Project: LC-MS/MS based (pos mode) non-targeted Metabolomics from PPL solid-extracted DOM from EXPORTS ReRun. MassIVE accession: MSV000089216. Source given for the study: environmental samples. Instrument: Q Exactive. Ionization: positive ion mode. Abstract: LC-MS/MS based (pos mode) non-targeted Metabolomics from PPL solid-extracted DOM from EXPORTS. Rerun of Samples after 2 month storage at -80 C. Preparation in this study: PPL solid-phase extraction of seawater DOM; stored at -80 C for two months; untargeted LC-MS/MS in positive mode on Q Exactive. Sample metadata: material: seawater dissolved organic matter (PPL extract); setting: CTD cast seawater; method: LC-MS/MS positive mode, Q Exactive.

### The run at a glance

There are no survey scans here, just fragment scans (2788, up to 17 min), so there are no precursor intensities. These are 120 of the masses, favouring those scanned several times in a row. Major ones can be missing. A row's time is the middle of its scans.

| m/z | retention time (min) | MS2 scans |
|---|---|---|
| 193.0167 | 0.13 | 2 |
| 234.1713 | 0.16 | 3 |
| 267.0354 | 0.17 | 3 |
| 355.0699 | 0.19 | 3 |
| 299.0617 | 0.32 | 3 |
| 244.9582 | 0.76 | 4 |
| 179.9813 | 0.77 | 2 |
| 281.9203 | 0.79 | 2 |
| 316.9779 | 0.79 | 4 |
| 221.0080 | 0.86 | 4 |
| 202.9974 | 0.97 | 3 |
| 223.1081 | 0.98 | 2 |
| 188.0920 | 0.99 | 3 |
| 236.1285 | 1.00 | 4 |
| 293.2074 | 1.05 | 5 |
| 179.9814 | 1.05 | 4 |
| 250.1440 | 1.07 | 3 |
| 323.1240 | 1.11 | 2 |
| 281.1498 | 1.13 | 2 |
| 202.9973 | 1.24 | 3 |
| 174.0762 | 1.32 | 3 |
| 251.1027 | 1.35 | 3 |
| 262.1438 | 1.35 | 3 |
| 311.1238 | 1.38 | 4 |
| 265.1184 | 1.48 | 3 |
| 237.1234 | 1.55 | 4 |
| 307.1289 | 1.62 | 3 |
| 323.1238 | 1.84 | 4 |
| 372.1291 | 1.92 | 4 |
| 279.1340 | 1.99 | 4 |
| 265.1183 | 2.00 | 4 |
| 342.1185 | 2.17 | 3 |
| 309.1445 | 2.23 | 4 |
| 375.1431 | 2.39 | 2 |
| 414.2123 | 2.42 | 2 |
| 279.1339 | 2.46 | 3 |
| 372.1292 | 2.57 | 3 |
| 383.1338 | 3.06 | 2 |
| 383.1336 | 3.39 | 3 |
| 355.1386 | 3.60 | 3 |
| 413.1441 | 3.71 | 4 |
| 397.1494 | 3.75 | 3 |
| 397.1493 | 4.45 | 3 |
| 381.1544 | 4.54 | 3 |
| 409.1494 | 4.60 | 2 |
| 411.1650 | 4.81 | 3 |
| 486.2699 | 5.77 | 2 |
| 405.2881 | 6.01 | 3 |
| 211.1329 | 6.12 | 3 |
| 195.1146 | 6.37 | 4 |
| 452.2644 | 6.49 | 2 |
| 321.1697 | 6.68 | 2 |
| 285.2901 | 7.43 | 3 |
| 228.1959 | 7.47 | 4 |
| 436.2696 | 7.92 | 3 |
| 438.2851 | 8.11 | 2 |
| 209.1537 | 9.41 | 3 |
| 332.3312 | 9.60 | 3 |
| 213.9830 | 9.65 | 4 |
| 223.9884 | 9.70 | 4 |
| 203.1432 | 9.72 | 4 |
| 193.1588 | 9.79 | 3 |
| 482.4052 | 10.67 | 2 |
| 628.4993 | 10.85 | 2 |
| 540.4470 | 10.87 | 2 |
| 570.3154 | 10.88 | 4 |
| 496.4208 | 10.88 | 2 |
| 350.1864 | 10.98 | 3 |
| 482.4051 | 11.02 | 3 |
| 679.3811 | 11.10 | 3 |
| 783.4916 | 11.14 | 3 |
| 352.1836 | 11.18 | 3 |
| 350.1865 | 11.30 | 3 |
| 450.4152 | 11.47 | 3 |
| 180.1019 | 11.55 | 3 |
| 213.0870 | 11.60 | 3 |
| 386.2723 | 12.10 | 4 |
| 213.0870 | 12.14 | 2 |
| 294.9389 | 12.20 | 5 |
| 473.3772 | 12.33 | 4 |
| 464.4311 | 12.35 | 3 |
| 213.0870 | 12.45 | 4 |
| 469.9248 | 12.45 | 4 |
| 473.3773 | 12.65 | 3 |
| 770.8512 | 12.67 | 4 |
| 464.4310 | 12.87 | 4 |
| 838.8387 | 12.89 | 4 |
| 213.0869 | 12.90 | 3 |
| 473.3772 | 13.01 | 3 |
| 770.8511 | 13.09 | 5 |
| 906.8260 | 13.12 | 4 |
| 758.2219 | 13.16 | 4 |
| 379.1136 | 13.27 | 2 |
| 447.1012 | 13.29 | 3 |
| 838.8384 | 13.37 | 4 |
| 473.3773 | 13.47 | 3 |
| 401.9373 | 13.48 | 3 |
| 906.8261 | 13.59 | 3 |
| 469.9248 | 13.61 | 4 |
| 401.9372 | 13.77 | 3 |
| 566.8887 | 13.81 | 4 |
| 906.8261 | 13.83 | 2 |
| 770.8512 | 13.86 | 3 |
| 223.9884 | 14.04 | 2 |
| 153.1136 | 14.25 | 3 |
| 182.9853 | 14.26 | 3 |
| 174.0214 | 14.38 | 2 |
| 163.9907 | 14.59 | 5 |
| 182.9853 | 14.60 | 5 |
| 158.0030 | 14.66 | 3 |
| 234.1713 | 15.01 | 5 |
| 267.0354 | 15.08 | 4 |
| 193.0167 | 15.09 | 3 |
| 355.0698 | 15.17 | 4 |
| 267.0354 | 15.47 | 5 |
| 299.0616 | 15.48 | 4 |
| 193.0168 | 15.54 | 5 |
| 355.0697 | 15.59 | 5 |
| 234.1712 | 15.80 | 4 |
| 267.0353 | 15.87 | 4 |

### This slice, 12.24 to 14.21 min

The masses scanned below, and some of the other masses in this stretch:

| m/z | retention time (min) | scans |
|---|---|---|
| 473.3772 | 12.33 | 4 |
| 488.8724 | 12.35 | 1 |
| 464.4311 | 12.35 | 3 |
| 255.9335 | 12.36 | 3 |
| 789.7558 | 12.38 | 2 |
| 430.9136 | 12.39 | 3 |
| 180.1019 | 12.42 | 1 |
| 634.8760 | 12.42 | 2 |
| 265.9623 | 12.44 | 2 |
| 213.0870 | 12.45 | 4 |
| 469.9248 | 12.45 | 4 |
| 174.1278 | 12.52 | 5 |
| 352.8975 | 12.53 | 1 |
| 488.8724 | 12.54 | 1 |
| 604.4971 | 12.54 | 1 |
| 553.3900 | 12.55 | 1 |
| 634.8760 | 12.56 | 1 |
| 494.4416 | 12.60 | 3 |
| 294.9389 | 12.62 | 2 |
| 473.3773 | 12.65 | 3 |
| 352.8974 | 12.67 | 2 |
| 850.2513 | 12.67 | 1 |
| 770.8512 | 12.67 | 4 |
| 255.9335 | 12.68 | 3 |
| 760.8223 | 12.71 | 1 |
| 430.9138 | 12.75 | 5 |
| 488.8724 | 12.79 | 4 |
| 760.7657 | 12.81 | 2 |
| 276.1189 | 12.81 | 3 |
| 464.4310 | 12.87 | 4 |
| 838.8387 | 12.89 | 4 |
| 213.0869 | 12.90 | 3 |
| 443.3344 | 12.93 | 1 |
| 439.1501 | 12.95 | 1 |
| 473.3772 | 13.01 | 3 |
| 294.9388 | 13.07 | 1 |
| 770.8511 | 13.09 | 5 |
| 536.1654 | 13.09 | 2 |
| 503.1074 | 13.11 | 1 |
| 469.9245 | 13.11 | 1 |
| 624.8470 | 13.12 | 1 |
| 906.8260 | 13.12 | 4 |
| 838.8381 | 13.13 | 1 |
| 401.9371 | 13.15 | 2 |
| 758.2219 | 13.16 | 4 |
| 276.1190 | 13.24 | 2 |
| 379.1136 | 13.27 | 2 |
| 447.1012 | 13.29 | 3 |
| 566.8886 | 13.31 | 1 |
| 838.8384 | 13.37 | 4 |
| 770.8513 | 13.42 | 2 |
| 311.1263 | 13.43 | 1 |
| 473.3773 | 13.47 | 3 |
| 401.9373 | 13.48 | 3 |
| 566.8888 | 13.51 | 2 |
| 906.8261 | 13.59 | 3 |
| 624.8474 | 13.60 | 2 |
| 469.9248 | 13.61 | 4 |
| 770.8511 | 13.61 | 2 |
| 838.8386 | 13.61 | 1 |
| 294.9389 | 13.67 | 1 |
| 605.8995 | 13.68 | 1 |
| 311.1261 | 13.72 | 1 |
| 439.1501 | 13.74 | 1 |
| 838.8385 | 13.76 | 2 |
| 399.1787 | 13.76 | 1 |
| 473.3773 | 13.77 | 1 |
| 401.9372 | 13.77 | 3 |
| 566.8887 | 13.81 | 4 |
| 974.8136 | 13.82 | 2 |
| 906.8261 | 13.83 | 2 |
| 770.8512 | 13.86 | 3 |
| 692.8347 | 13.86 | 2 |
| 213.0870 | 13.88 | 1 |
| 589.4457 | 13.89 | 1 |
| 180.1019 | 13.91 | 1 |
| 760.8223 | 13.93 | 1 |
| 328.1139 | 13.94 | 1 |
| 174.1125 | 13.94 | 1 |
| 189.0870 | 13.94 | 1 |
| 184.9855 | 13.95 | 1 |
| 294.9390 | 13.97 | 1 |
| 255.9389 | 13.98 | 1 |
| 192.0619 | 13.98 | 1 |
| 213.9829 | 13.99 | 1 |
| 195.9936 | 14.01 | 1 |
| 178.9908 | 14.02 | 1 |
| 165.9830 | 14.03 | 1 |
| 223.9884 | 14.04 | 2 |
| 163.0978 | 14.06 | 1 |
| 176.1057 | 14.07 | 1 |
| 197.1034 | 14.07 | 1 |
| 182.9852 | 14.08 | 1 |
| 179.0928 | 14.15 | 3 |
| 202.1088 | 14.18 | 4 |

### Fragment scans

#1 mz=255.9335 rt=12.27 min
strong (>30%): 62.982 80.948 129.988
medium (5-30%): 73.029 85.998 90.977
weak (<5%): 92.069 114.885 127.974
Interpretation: Likely inorganic or metal-containing ion.

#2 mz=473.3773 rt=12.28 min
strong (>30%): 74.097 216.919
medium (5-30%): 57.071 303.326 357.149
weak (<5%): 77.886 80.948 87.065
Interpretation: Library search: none. No confident formula. By mass alone: 74.097 C4H12N+, 57.071 C4H9+.

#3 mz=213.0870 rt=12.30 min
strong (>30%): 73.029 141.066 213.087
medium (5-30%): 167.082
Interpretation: C9H13N2O4+; most likely C9H12N2O4 as [M+H]+. No structure assigned.
Candidates for C9H12N2O4 [M+H]+, with the chance of each: 3-[3-(2-carboxyethyl)imidazol-3-ium-1-yl]propanoic acid, O=C([O-])CC[n+]1ccn(CCC(=O)O)c1 0.15; not listed 0.85
Fragment ions: 73.029 C3H5O2+; 141.066 C6H9N2O2+ (C3H4O2 lost); 167.082 C8H11N2O2+ (CH2O2 lost); 213.087 precursor

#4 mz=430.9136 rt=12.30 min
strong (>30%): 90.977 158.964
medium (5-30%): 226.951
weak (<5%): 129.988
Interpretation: Likely salt cluster ion.

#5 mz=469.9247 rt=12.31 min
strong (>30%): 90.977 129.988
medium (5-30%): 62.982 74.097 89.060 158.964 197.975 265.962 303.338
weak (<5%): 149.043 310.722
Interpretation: Likely inorganic or metal-containing ion.

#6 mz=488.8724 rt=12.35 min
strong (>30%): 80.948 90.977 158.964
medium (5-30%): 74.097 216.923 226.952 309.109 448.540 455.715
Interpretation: Likely inorganic or metal-containing ion.

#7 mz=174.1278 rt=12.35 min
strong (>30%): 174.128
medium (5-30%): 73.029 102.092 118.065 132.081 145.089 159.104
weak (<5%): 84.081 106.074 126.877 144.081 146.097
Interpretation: Likely 2,2,4-Trimethyl-1,2-dihydroquinoline, CC1=CC(C)(C)Nc2ccccc21 (C12H15N, [M+H]+). Likely class: Quinolines and derivatives.
Candidates for C12H15N [M+H]+, with the chance of each: 2,2,4-Trimethyl-1,2-dihydroquinoline, CC1=CC(C)(C)Nc2ccccc21 0.76; not listed 0.24
Fragment ions: 84.081 C5H10N+ (C7H6 lost); 118.065 C8H8N+ (C4H8 lost); 132.081 C9H10N+ (C3H6 lost); 144.081 C10H10N+ (C2H6 lost); 145.089 C10H11N+•; 146.097 C10H12N+ (C2H4 lost); 159.104 C11H13N+•; 174.128 precursor

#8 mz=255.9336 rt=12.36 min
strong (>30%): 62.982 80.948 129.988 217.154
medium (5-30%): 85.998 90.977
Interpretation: Likely inorganic or metal-containing ion.

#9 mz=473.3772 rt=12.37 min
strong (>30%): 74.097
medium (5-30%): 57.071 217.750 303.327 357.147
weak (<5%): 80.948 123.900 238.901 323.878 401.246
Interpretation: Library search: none. Formula candidates: C26H53N2O3S+, score 0.09. By mass alone: 74.097 C4H12N+.

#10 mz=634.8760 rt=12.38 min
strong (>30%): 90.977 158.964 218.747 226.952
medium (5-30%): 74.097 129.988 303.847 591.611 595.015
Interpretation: Likely salt cluster ion.

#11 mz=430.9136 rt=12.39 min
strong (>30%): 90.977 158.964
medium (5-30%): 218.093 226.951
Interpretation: Likely salt cluster ion.

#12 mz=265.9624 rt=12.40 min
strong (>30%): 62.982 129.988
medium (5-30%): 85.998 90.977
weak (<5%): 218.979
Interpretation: Likely inorganic or metal-containing ion.

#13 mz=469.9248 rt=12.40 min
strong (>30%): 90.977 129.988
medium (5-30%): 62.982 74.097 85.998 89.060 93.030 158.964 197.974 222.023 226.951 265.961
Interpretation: Likely inorganic or metal-containing ion.

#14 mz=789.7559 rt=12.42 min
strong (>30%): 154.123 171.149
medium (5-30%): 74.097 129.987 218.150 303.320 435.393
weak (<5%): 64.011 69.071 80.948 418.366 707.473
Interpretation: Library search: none. No confident formula. By mass alone: 171.149 C9H19N2O+, 154.123 C9H16NO+, 74.097 C4H12N+.

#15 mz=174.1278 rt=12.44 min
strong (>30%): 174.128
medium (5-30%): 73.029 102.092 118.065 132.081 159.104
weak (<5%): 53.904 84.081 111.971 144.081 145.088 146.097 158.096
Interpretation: Likely 2,2,4-Trimethyl-1,2-dihydroquinoline, CC1=CC(C)(C)Nc2ccccc21 (C12H15N, [M+H]+). Likely class: Quinolines and derivatives.
Candidates for C12H15N [M+H]+, with the chance of each: 2,2,4-Trimethyl-1,2-dihydroquinoline, CC1=CC(C)(C)Nc2ccccc21 0.76; not listed 0.24
Fragment ions: 84.081 C5H10N+ (C7H6 lost); 118.065 C8H8N+ (C4H8 lost); 132.081 C9H10N+ (C3H6 lost); 144.081 C10H10N+ (C2H6 lost); 145.088 C10H11N+•; 146.097 C10H12N+ (C2H4 lost); 158.096 C11H12N+ (CH4 lost); 159.104 C11H13N+•; 174.128 precursor

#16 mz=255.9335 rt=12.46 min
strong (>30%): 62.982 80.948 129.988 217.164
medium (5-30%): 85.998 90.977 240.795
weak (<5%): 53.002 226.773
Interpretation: Likely inorganic or metal-containing ion.

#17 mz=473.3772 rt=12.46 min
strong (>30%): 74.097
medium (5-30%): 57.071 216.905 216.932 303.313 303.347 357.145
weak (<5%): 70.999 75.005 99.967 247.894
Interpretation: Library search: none. Formula candidates: C26H53N2O3S+, score 0.15. By mass alone: 74.097 C4H12N+, 57.071 C4H9+.

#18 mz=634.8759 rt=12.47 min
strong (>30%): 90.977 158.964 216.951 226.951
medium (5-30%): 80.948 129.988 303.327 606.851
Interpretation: Likely salt cluster ion.

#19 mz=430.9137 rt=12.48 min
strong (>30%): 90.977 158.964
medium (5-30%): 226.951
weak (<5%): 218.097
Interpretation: Likely salt cluster ion.

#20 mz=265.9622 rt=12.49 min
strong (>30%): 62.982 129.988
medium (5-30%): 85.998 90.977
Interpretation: Likely inorganic or metal-containing ion.

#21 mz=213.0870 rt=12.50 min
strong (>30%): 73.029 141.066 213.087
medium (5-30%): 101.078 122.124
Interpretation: C9H13N2O4+; most likely C9H12N2O4 as [M+H]+. No structure assigned.
Fragment ions: 73.029 C3H5O2+; 141.066 C6H9N2O2+ (C3H4O2 lost); 213.087 precursor

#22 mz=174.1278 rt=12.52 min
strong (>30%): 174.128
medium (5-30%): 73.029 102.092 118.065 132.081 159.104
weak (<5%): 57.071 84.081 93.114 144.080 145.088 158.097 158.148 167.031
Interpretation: Likely 2,2,4-Trimethyl-1,2-dihydroquinoline, CC1=CC(C)(C)Nc2ccccc21 (C12H15N, [M+H]+). Likely class: Quinolines and derivatives.
Candidates for C12H15N [M+H]+, with the chance of each: 2,2,4-Trimethyl-1,2-dihydroquinoline, CC1=CC(C)(C)Nc2ccccc21 0.75; not listed 0.25
Fragment ions: 57.071 C4H9+; 84.081 C5H10N+ (C7H6 lost); 118.065 C8H8N+ (C4H8 lost); 132.081 C9H10N+ (C3H6 lost); 144.080 C10H10N+ (C2H6 lost); 145.088 C10H11N+•; 158.097 C11H12N+ (CH4 lost); 159.104 C11H13N+•; 174.128 precursor

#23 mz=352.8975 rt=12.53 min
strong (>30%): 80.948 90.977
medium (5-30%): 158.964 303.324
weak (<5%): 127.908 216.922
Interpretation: Likely inorganic or metal-containing ion.

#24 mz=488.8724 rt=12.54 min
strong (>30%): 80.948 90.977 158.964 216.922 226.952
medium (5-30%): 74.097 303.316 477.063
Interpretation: Likely inorganic or metal-containing ion.

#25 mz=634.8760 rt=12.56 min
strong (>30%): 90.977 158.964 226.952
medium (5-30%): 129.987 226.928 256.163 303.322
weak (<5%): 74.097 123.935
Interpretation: Likely salt cluster ion.

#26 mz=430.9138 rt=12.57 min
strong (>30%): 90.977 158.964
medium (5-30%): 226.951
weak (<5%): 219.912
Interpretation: Likely salt cluster ion.

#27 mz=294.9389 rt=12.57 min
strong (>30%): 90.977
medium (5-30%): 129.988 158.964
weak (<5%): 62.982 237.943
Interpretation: Likely salt cluster ion.

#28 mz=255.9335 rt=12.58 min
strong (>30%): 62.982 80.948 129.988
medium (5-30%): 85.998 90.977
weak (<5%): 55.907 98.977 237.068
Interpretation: Likely inorganic or metal-containing ion.

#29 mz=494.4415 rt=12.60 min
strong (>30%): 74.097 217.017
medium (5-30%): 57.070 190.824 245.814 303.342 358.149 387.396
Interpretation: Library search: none. No confident formula. By mass alone: 74.097 C4H12N+, 57.070 C4H9+.

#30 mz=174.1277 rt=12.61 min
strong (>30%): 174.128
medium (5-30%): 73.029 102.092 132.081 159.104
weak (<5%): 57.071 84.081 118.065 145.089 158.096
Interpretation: Likely 2,2,4-Trimethyl-1,2-dihydroquinoline, CC1=CC(C)(C)Nc2ccccc21 (C12H15N, [M+H]+). Likely class: Quinolines and derivatives.
Candidates for C12H15N [M+H]+, with the chance of each: 2,2,4-Trimethyl-1,2-dihydroquinoline, CC1=CC(C)(C)Nc2ccccc21 0.76; not listed 0.24
Fragment ions: 57.071 C4H9+; 84.081 C5H10N+ (C7H6 lost); 118.065 C8H8N+ (C4H8 lost); 132.081 C9H10N+ (C3H6 lost); 145.089 C10H11N+•; 158.096 C11H12N+ (CH4 lost); 159.104 C11H13N+•; 174.128 precursor

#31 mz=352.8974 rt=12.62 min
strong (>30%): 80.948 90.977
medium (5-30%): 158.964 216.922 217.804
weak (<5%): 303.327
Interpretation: Likely inorganic or metal-containing ion.

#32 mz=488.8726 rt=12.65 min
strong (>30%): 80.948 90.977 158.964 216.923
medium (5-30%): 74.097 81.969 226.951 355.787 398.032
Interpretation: Likely inorganic or metal-containing ion.

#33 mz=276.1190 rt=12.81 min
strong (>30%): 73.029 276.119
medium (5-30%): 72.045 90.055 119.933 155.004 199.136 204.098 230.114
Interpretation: Ion formula C10H18N3O6+; adduct and structure open.
Fragment ions: 72.045 C3H6NO+; 73.029 C3H5O2+; 90.055 C3H8NO2+; 204.098 C7H14N3O4+ (C3H4O2 lost); 230.114 C9H16N3O4+ (CH2O2 lost); 276.119 precursor

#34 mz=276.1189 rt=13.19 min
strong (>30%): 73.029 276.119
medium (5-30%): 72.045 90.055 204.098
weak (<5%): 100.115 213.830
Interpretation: Ion formula C10H18N3O6+; adduct and structure open.
Fragment ions: 72.045 C3H6NO+; 73.029 C3H5O2+; 90.055 C3H8NO2+; 204.098 C7H14N3O4+ (C3H4O2 lost); 276.119 precursor

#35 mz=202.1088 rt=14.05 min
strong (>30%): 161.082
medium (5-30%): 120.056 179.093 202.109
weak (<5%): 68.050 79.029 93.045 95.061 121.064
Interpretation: Ion formula C10H12N5+; adduct and structure open.
Fragment ions: 93.045 C5H5N2+; 120.056 C6H6N3+ (C4H6N2 lost); 161.082 C8H9N4+ (C2H3N lost); 202.109 precursor

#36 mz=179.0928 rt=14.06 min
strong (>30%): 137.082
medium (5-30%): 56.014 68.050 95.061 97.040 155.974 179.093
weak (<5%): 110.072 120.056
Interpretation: Ion formula C8H11N4O+; adduct and structure open.
Fragment ions: 56.014 C2H2NO+; 68.050 C4H6N+; 95.061 C5H7N2+ (C3H4N2O lost); 97.040 C4H5N2O+ (C4H6N2 lost); 120.056 C6H6N3+ (C2H5NO lost); 137.082 C6H9N4+ (C2H2O lost); 179.093 precursor

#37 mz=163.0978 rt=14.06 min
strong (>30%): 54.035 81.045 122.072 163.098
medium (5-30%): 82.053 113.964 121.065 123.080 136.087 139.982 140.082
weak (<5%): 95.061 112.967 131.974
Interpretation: Ion formula C8H11N4+; adduct and structure open.
Fragment ions: 54.035 C3H4N+; 81.045 C4H5N2+ (C4H6N2 lost); 95.061 C5H7N2+ (C3H4N2 lost); 122.072 C6H8N3+ (C2H3N lost); 123.080 C6H9N3+•; 136.087 C7H10N3+ (HCN lost); 163.098 precursor

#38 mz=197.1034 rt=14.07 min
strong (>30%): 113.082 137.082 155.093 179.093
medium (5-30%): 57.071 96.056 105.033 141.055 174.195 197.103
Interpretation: C8H13N4O2+; most likely C8H12N4O2 as [M+H]+. No structure assigned.
Fragment ions: 57.071 C4H9+; 96.056 C4H6N3+; 113.082 C4H9N4+ (C4H4O2 lost); 137.082 C6H9N4+ (C2H4O2 lost); 155.093 C6H11N4O+ (C2H2O lost); 179.093 C8H11N4O+ (H2O lost); 197.103 precursor

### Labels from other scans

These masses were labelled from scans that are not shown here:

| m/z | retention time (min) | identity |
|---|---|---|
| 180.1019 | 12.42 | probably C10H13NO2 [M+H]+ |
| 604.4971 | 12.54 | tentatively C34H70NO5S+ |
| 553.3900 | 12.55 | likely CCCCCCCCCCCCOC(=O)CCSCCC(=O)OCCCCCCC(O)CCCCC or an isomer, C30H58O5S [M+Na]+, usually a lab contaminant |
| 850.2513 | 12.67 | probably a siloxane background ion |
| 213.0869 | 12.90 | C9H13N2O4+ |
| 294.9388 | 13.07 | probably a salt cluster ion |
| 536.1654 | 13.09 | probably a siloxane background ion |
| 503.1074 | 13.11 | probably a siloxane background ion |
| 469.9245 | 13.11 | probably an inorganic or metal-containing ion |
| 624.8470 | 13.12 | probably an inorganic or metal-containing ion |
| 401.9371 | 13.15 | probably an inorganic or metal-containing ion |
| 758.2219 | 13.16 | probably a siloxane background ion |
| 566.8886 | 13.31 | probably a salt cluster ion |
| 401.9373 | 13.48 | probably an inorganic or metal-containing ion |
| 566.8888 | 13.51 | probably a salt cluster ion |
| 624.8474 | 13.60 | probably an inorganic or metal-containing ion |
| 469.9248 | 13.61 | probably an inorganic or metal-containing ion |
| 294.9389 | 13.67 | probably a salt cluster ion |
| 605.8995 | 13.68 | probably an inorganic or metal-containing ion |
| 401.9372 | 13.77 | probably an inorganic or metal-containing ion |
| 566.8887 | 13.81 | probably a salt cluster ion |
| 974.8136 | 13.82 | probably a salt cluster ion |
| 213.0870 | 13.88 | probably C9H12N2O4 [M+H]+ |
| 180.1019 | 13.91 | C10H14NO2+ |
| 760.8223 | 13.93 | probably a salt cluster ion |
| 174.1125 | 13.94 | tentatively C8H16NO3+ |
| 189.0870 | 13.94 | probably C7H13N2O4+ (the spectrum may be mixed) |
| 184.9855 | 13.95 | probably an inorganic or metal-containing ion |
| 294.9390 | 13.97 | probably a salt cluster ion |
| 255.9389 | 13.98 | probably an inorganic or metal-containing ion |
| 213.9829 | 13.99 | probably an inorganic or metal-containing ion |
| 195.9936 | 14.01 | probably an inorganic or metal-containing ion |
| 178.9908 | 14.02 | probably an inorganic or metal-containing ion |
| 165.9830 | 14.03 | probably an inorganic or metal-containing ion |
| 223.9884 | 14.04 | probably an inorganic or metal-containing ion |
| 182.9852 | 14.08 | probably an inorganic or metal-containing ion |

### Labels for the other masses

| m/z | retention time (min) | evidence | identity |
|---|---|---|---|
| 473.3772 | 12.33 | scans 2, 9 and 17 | no label |
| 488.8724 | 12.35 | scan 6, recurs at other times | probably an inorganic or metal-containing ion (perhaps background, or a peak's tail) |
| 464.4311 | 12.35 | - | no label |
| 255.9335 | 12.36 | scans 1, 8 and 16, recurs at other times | probably an inorganic or metal-containing ion (perhaps background, or a peak's tail) |
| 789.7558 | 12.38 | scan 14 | no label |
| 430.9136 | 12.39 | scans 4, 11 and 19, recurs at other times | probably a salt cluster ion (perhaps background, or a peak's tail) |
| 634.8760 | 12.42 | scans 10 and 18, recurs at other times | probably a salt cluster ion (perhaps background, or a peak's tail) |
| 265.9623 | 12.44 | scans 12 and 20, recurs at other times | probably an inorganic or metal-containing ion (perhaps background, or a peak's tail) |
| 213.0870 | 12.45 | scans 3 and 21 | probably C9H12N2O4 [M+H]+ |
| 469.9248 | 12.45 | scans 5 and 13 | probably an inorganic or metal-containing ion |
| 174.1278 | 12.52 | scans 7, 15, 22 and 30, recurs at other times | likely 2,2,4-Trimethyl-1,2-dihydroquinoline, C12H15N [M+H]+, usually a lab contaminant (perhaps background, or a peak's tail) |
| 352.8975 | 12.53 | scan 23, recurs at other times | probably an inorganic or metal-containing ion (perhaps background, or a peak's tail) |
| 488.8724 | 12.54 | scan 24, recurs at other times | probably an inorganic or metal-containing ion (perhaps background, or a peak's tail) |
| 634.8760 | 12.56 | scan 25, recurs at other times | probably a salt cluster ion (perhaps background, or a peak's tail) |
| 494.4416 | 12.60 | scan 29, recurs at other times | no label (perhaps background, or a peak's tail) |
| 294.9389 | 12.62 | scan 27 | probably a salt cluster ion |
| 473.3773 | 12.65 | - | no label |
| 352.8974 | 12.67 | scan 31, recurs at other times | probably an inorganic or metal-containing ion (perhaps background, or a peak's tail) |
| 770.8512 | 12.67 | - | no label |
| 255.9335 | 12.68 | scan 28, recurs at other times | probably an inorganic or metal-containing ion (perhaps background, or a peak's tail) |
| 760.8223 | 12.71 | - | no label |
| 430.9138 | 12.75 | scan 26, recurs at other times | probably a salt cluster ion (perhaps background, or a peak's tail) |
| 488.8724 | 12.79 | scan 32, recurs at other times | probably an inorganic or metal-containing ion (perhaps background, or a peak's tail) |
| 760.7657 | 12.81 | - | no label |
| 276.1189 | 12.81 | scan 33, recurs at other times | C10H18N3O6+ (perhaps background, or a peak's tail) |
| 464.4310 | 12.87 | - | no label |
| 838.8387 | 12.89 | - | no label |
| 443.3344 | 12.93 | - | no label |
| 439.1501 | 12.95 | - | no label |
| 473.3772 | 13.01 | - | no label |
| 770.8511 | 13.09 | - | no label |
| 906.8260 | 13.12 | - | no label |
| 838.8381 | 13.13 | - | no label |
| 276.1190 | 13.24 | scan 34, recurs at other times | C10H18N3O6+ (perhaps background, or a peak's tail) |
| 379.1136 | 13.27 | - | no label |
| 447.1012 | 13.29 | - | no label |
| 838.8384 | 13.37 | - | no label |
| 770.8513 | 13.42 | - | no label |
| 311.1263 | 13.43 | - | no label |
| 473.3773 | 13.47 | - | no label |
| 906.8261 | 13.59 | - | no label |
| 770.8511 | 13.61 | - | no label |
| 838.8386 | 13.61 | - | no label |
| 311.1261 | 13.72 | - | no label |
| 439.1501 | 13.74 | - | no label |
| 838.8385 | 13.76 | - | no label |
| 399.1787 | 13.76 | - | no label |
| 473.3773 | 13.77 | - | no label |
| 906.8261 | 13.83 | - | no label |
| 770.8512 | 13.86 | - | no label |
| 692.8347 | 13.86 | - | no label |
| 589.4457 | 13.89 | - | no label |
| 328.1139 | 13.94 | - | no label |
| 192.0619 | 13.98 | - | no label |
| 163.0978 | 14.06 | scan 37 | C8H11N4+ |
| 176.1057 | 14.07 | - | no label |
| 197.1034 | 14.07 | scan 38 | probably C8H12N4O2 [M+H]+ |
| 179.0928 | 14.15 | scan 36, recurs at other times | C8H11N4O+ (perhaps background, or a peak's tail) |
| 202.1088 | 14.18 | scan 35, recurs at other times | C10H12N5+ (perhaps background, or a peak's tail) |